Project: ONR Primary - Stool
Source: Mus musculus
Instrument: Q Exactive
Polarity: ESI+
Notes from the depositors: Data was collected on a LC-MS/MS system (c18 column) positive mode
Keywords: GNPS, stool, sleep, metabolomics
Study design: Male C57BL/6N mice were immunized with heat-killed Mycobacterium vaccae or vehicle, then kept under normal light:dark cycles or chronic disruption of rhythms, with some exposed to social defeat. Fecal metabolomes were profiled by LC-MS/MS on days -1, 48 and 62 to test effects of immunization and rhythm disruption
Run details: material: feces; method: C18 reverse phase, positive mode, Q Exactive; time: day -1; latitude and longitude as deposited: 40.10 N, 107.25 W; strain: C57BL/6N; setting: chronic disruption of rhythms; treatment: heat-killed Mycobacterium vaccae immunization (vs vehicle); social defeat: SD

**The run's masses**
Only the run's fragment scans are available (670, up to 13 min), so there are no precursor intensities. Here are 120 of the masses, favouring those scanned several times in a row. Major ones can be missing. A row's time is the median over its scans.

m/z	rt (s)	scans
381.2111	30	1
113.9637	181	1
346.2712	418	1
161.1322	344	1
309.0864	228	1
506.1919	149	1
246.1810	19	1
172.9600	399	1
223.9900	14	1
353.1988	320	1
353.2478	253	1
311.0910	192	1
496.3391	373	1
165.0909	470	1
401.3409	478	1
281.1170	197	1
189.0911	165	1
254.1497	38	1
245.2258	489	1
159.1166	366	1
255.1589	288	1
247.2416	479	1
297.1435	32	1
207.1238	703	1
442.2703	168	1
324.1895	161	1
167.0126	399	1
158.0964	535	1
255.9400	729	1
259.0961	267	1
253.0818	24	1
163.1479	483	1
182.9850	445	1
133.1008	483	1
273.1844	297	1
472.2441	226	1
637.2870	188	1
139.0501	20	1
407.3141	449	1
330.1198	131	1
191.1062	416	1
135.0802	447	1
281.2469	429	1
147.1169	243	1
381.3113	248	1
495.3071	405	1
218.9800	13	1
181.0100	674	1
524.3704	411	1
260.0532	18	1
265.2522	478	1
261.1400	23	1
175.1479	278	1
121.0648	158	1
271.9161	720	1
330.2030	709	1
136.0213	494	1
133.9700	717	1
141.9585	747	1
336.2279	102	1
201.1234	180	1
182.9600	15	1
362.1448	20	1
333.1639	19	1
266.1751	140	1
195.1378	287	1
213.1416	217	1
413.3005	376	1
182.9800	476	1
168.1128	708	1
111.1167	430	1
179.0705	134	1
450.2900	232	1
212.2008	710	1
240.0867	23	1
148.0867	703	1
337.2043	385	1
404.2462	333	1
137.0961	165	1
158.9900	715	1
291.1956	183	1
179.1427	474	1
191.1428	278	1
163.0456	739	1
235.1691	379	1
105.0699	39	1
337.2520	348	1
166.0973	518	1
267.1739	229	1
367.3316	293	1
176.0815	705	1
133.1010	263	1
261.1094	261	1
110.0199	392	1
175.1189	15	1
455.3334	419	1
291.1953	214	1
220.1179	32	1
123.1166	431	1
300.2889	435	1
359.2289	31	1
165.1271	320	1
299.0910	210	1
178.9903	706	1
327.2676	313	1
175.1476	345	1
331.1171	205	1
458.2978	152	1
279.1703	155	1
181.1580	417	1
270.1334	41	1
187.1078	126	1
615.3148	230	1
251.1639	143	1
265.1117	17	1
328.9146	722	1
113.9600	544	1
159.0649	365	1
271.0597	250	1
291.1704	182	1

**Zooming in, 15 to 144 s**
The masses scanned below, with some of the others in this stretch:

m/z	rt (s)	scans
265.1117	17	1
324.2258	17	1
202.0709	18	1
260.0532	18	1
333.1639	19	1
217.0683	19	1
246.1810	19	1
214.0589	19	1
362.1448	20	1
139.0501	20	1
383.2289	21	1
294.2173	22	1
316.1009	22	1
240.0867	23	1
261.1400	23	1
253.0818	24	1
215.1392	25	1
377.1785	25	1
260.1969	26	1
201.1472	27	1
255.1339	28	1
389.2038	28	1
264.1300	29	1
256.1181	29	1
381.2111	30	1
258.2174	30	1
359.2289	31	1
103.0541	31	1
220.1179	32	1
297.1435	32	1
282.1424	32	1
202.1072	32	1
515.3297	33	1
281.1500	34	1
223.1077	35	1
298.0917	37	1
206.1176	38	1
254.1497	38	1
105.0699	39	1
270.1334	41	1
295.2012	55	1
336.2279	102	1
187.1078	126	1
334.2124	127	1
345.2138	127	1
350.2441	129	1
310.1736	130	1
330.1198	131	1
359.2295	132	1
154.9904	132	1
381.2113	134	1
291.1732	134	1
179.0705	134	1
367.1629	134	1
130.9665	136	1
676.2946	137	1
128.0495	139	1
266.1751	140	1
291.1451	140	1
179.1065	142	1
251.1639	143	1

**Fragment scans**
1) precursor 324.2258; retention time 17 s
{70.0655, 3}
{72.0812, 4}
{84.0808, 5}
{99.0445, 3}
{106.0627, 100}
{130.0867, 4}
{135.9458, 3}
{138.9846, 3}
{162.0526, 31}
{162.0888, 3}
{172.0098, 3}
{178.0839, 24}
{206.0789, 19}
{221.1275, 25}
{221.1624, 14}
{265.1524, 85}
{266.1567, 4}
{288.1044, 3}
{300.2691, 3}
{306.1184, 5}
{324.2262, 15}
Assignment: Losses from the precursor: C3H9N to 265.1524. Small ions: 84.0808 C5H10N+.

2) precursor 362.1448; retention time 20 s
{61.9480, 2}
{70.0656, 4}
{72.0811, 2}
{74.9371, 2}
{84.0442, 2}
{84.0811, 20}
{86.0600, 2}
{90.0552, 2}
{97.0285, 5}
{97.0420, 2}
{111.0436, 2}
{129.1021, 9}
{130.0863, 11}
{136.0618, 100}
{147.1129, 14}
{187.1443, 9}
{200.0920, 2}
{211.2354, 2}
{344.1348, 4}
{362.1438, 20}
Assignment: Small ions: 147.1129 C6H15N2O2+, 130.0863 C6H12NO2+, 97.0285 C5H5O2+, 84.0811 C5H10N+. Candidate ion formulas, none certain: C16H20N5O5+, score 0.19.

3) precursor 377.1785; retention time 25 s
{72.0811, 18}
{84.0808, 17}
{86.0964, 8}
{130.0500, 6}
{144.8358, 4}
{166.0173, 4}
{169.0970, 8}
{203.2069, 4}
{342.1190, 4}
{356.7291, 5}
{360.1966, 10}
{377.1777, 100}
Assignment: Small ions: 130.0500 C5H8NO3+, 86.0964 C5H12N+, 84.0808 C5H10N+, 72.0811 C4H10N+.

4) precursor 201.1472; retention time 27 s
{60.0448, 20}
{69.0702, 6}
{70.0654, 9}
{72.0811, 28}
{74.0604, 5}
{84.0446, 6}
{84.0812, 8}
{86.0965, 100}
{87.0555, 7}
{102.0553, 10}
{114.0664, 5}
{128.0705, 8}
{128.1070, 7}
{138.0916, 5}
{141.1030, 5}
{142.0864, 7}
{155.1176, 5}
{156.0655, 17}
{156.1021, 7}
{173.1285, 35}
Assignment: Small ions: 156.1021 C8H14NO2+, 142.0864 C7H12NO2+, 128.1070 C7H14NO+, 69.0702 C5H9+.

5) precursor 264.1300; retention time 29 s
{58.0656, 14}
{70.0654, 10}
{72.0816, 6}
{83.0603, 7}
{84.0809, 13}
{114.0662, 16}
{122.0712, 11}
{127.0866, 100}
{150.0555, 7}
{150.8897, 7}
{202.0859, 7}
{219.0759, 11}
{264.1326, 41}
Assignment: Candidate ion formulas, none certain: C8H18N5O5+, score 0.66. The first would be C8H17N5O5 as [M+H]+. Under C8H18N5O5+: fragments: 127.0866 C6H11N2O+, 122.0712 C6H8N3+, 114.0662 C4H8N3O+, 84.0809 C5H10N+, 83.0603 C4H7N2+, 72.0816 C4H10N+, 70.0654 C4H8N+, 58.0656 C3H8N+.

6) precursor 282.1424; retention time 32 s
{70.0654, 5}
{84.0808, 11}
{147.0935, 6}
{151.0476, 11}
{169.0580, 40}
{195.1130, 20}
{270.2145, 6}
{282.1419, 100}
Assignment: Ion formula probably C11H21N3NaO4+. This ion alone may not settle the call. (p = 0.63).
Peak formulas, by exact mass: m/z 70.0654 C4H8N+; m/z 84.0808 C5H10N+; m/z 151.0476 C5H8N2NaO2+; m/z 169.0580 C5H10N2NaO3+; m/z 195.1130 C10H15N2O2+; m/z 282.1419 precursor

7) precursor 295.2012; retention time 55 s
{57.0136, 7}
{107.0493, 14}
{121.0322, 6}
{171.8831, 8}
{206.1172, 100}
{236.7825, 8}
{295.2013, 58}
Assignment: C16H27N2O3+; most likely C16H26N2O3 as [M+H]+. No structure assigned. (p = 0.76).
Peak formulas, by exact mass: m/z 107.0493 C7H7O+; m/z 206.1172 C12H16NO2+ (C4H11NO lost); m/z 295.2013 precursor

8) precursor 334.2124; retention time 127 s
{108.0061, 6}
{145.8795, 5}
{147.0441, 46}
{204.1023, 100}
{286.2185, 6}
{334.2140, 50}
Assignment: C18H28N3O3+; most likely C18H27N3O3 as [M+H]+. No structure assigned. (p = 0.80).
Peak formulas, by exact mass: m/z 147.0441 C9H7O2+; m/z 204.1023 C12H14NO2+; m/z 334.2140 precursor

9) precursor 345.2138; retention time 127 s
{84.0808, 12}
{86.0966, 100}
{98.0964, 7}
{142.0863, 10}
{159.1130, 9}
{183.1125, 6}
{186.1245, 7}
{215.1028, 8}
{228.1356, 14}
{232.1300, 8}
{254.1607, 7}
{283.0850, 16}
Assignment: [M+H]+ of C15H28N4O5; a weak lead is Ile-Asn-Val, CCC(C)C(N)C(=O)NC(CC(N)=O)C(=O)NC(C(=O)O)C(C)C or something close to it. This scan alone may not settle the call. (p = 0.51).
Chance of each structure for C15H28N4O5 [M+H]+: Ile-Asn-Val, CCC(C)C(N)C(=O)NC(CC(N)=O)C(=O)NC(C(=O)O)C(C)C (0.31); Leu-Asn-Val, CC(C)CC(N)C(=O)NC(CC(N)=O)C(=O)NC(C(=O)O)C(C)C (0.06); none of these (0.63)
Peak formulas, by exact mass: m/z 84.0808 C5H10N+; m/z 86.0966 C5H12N+; m/z 98.0964 C6H12N+; m/z 142.0863 C7H12NO2+; m/z 159.1130 C7H15N2O2+; m/z 183.1125 C9H15N2O2+; m/z 186.1245 C8H16N3O2+; m/z 215.1028 C9H15N2O4+; m/z 232.1300 C9H18N3O4+

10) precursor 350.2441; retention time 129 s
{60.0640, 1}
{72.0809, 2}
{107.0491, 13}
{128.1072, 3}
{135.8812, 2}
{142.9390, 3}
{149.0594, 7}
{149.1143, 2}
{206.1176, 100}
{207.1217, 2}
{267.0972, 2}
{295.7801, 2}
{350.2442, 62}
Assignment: C19H32N3O3+; most likely C19H31N3O3 as [M+H]+. No structure assigned. (p = 0.75).
Chance of each structure for C19H31N3O3 [M+H]+: CCC(=O)NCCCCNCCCNC(=O)CCc1ccc(O)cc1 (in silico) (0.17); none of these (0.83)
Peak formulas, by exact mass: m/z 107.0491 C7H7O+; m/z 149.0594 C9H9O2+; m/z 206.1176 C12H16NO2+; m/z 350.2442 precursor

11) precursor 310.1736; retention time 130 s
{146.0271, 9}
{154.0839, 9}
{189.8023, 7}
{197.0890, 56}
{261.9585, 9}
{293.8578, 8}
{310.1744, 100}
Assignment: C13H25N3NaO4+; most likely C13H25N3O4 as [M+Na]+. No structure assigned. This scan alone may not settle the call. (p = 0.92).
Peak formulas, by exact mass: m/z 154.0839 C6H13NNaO2+; m/z 197.0890 C7H14N2NaO3+; m/z 310.1744 precursor

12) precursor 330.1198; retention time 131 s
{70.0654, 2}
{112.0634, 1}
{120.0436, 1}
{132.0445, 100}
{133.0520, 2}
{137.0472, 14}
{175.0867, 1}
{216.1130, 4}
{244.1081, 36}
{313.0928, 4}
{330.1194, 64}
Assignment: Unassigned.

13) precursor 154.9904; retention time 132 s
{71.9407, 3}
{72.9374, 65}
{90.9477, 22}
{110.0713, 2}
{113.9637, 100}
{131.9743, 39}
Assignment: Likely inorganic or metal-containing ion. (p = 0.80)

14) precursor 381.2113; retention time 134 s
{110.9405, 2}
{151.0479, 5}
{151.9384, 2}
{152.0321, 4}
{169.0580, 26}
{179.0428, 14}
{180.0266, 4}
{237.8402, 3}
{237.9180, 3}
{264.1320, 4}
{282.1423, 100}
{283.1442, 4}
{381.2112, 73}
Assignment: Ion formula probably C16H30N4NaO5+. This scan alone may not settle the call. (p = 0.71).
Peak formulas, by exact mass: m/z 151.0479 C5H8N2NaO2+; m/z 152.0321 C5H7NNaO3+; m/z 169.0580 C5H10N2NaO3+; m/z 179.0428 C6H8N2NaO3+; m/z 282.1423 C11H21N3NaO4+ (C5H9NO lost); m/z 381.2112 precursor

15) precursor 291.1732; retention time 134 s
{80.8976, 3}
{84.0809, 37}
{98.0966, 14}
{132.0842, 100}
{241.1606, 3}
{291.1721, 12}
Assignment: C13H27N2O3S+; most likely C13H26N2O3S as [M+H]+. No structure assigned. (p = 0.74). Class: Carboxylic acids and derivatives.
Peak formulas, by exact mass: m/z 84.0809 C5H10N+; m/z 98.0966 C6H12N+; m/z 132.0842 C6H14NS+; m/z 291.1721 precursor

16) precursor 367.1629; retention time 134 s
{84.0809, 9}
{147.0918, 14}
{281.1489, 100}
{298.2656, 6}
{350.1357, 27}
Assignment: Losses from the precursor: NH3 to 350.1357. Candidate ion formulas, none certain: C19H24N2NaO4+, score 0.61; C16H28KN2O5+, score 0.12; C16H23N4O6+, score 0.09. The first would be C19H24N2O4 as [M+Na]+. Under C19H24N2NaO4+: assigned ions: 350.1357 C19H21NNaO4+, 281.1489 C14H21N2O4+, 147.0918 C9H11N2+, 84.0809 C5H10N+.

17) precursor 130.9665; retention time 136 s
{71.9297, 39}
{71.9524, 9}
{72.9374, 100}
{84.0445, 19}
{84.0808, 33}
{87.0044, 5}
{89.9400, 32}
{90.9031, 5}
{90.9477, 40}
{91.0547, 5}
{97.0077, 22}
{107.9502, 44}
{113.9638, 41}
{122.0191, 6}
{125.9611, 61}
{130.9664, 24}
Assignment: Likely inorganic or metal-containing ion. (p = 0.80)

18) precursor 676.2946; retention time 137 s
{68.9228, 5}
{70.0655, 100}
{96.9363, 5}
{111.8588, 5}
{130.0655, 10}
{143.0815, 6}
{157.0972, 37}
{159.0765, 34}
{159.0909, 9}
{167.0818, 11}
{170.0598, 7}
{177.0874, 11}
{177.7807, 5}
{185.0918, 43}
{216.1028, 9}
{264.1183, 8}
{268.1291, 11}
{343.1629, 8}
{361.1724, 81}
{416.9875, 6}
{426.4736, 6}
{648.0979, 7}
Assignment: C30H42N7O11+; most likely C30H41N7O11 as [M+H]+. No structure assigned. (p = 0.90). Class: Polypeptides.
Peak formulas, by exact mass: m/z 70.0655 C4H8N+; m/z 130.0655 C9H8N+; m/z 143.0815 C6H11N2O2+; m/z 157.0972 C7H13N2O2+; m/z 159.0765 C6H11N2O3+; m/z 159.0909 C10H11N2+; m/z 167.0818 C8H11N2O2+; m/z 170.0598 C11H8NO+; m/z 185.0918 C8H13N2O3+; m/z 216.1028 C13H14NO2+; m/z 264.1183 C9H18N3O6+

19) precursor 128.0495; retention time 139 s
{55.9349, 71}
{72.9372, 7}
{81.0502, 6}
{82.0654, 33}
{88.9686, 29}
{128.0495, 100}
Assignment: Ion formula C9H6N+; adduct and structure open. This ion alone may not settle the call. Much of the strong signal is not assigned to this ion.

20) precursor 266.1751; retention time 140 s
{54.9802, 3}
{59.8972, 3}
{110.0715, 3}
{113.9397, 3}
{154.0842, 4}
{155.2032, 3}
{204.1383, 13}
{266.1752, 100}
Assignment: C15H24NO3+; most likely C15H23NO3 as [M+H]+. No structure assigned.

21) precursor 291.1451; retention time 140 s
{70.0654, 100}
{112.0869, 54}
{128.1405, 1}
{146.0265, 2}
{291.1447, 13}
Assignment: Ion formula probably C14H19N4O3+. This scan alone may not settle the call. (p = 0.70).
Peak formulas, by exact mass: m/z 70.0654 C4H8N+; m/z 112.0869 C5H10N3+; m/z 291.1447 precursor

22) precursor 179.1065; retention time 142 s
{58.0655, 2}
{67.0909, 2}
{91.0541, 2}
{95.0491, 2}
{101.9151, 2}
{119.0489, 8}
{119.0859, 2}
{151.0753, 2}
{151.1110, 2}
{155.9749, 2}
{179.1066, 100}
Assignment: C11H15O2+; most likely C11H14O2 as [M+H]+. No structure assigned. (p = 0.87).
Peak formulas, by exact mass: m/z 91.0541 C7H7+ (C4H8O2 lost); m/z 95.0491 C6H7O+ (C5H8O lost); m/z 119.0489 C8H7O+ (C3H8O lost); m/z 119.0859 C9H11+ (C2H4O2 lost); m/z 151.0753 C9H11O2+ (C2H4 lost); m/z 151.1110 C10H15O+ (CO lost); m/z 179.1066 precursor

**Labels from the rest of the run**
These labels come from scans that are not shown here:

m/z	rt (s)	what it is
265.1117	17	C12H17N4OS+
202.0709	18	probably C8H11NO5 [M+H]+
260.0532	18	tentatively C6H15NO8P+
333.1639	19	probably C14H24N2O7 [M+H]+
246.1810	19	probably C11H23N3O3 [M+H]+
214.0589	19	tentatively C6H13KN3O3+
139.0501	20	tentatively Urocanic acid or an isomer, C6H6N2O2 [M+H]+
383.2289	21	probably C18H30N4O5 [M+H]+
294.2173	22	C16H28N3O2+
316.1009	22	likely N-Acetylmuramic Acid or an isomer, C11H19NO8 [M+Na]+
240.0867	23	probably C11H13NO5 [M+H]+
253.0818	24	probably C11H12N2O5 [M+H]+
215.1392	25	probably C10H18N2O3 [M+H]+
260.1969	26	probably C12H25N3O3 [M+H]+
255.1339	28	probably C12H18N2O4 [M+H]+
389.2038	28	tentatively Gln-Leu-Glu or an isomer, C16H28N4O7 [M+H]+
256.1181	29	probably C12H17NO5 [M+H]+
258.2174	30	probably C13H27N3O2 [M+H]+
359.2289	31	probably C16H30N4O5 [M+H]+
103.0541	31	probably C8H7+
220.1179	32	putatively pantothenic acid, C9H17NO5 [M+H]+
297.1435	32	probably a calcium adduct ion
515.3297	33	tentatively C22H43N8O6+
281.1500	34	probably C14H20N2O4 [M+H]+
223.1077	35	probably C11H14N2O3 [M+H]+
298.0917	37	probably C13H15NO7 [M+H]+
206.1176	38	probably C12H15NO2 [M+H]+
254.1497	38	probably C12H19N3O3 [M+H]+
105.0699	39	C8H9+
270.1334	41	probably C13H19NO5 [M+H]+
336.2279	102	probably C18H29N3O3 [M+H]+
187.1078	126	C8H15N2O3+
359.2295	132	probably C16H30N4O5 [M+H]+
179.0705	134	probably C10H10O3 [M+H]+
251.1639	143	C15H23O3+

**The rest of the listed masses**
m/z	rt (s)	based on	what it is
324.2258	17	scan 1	not assigned
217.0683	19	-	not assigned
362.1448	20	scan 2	not assigned
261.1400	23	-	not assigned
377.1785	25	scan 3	not assigned
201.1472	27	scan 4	not assigned
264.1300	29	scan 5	not assigned
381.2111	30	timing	probably [M+Na]+ of the molecule that gives 359.2289 (C16H30N4O5)
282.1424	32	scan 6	tentatively C11H21N3NaO4+
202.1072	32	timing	probably [M+H-H2O]+ of the molecule that gives 220.1179 (putatively pantothenic acid)
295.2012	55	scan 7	probably C16H26N2O3 [M+H]+
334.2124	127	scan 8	probably C18H27N3O3 [M+H]+
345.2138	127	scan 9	tentatively Ile-Asn-Val or an isomer, C15H28N4O5 [M+H]+
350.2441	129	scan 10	probably C19H31N3O3 [M+H]+
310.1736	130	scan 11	probably C13H25N3O4 [M+Na]+
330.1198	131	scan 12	not assigned
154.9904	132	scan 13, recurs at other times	probably an inorganic or metal-containing ion (perhaps background, or a peak's tail)
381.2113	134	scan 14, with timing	probably [M+Na]+ of the molecule that gives 359.2295 (C16H30N4O5)
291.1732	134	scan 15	probably C13H26N2O3S [M+H]+
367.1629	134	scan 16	not assigned
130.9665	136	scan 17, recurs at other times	probably an inorganic or metal-containing ion (perhaps background, or a peak's tail)
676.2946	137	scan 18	probably C30H41N7O11 [M+H]+
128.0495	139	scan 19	probably C9H6N+ (the spectrum may be mixed)
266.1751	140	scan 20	probably C15H23NO3 [M+H]+
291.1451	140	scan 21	tentatively C14H19N4O3+
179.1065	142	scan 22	probably C11H14O2 [M+H]+

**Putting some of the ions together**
- At 31 s, 2 masses probably come from one molecule, C16H30N4O5: 359.2289 [M+H]+ and 381.2111 [M+Na]+.
- At 32 s, 2 masses probably come from one molecule, putatively pantothenic acid (C9H17NO5): 220.1179 [M+H]+ and 202.1072 [M+H-H2O]+.
- At 132 s, 2 masses probably come from one molecule, C16H30N4O5: 359.2295 [M+H]+ and 381.2113 [M+Na]+.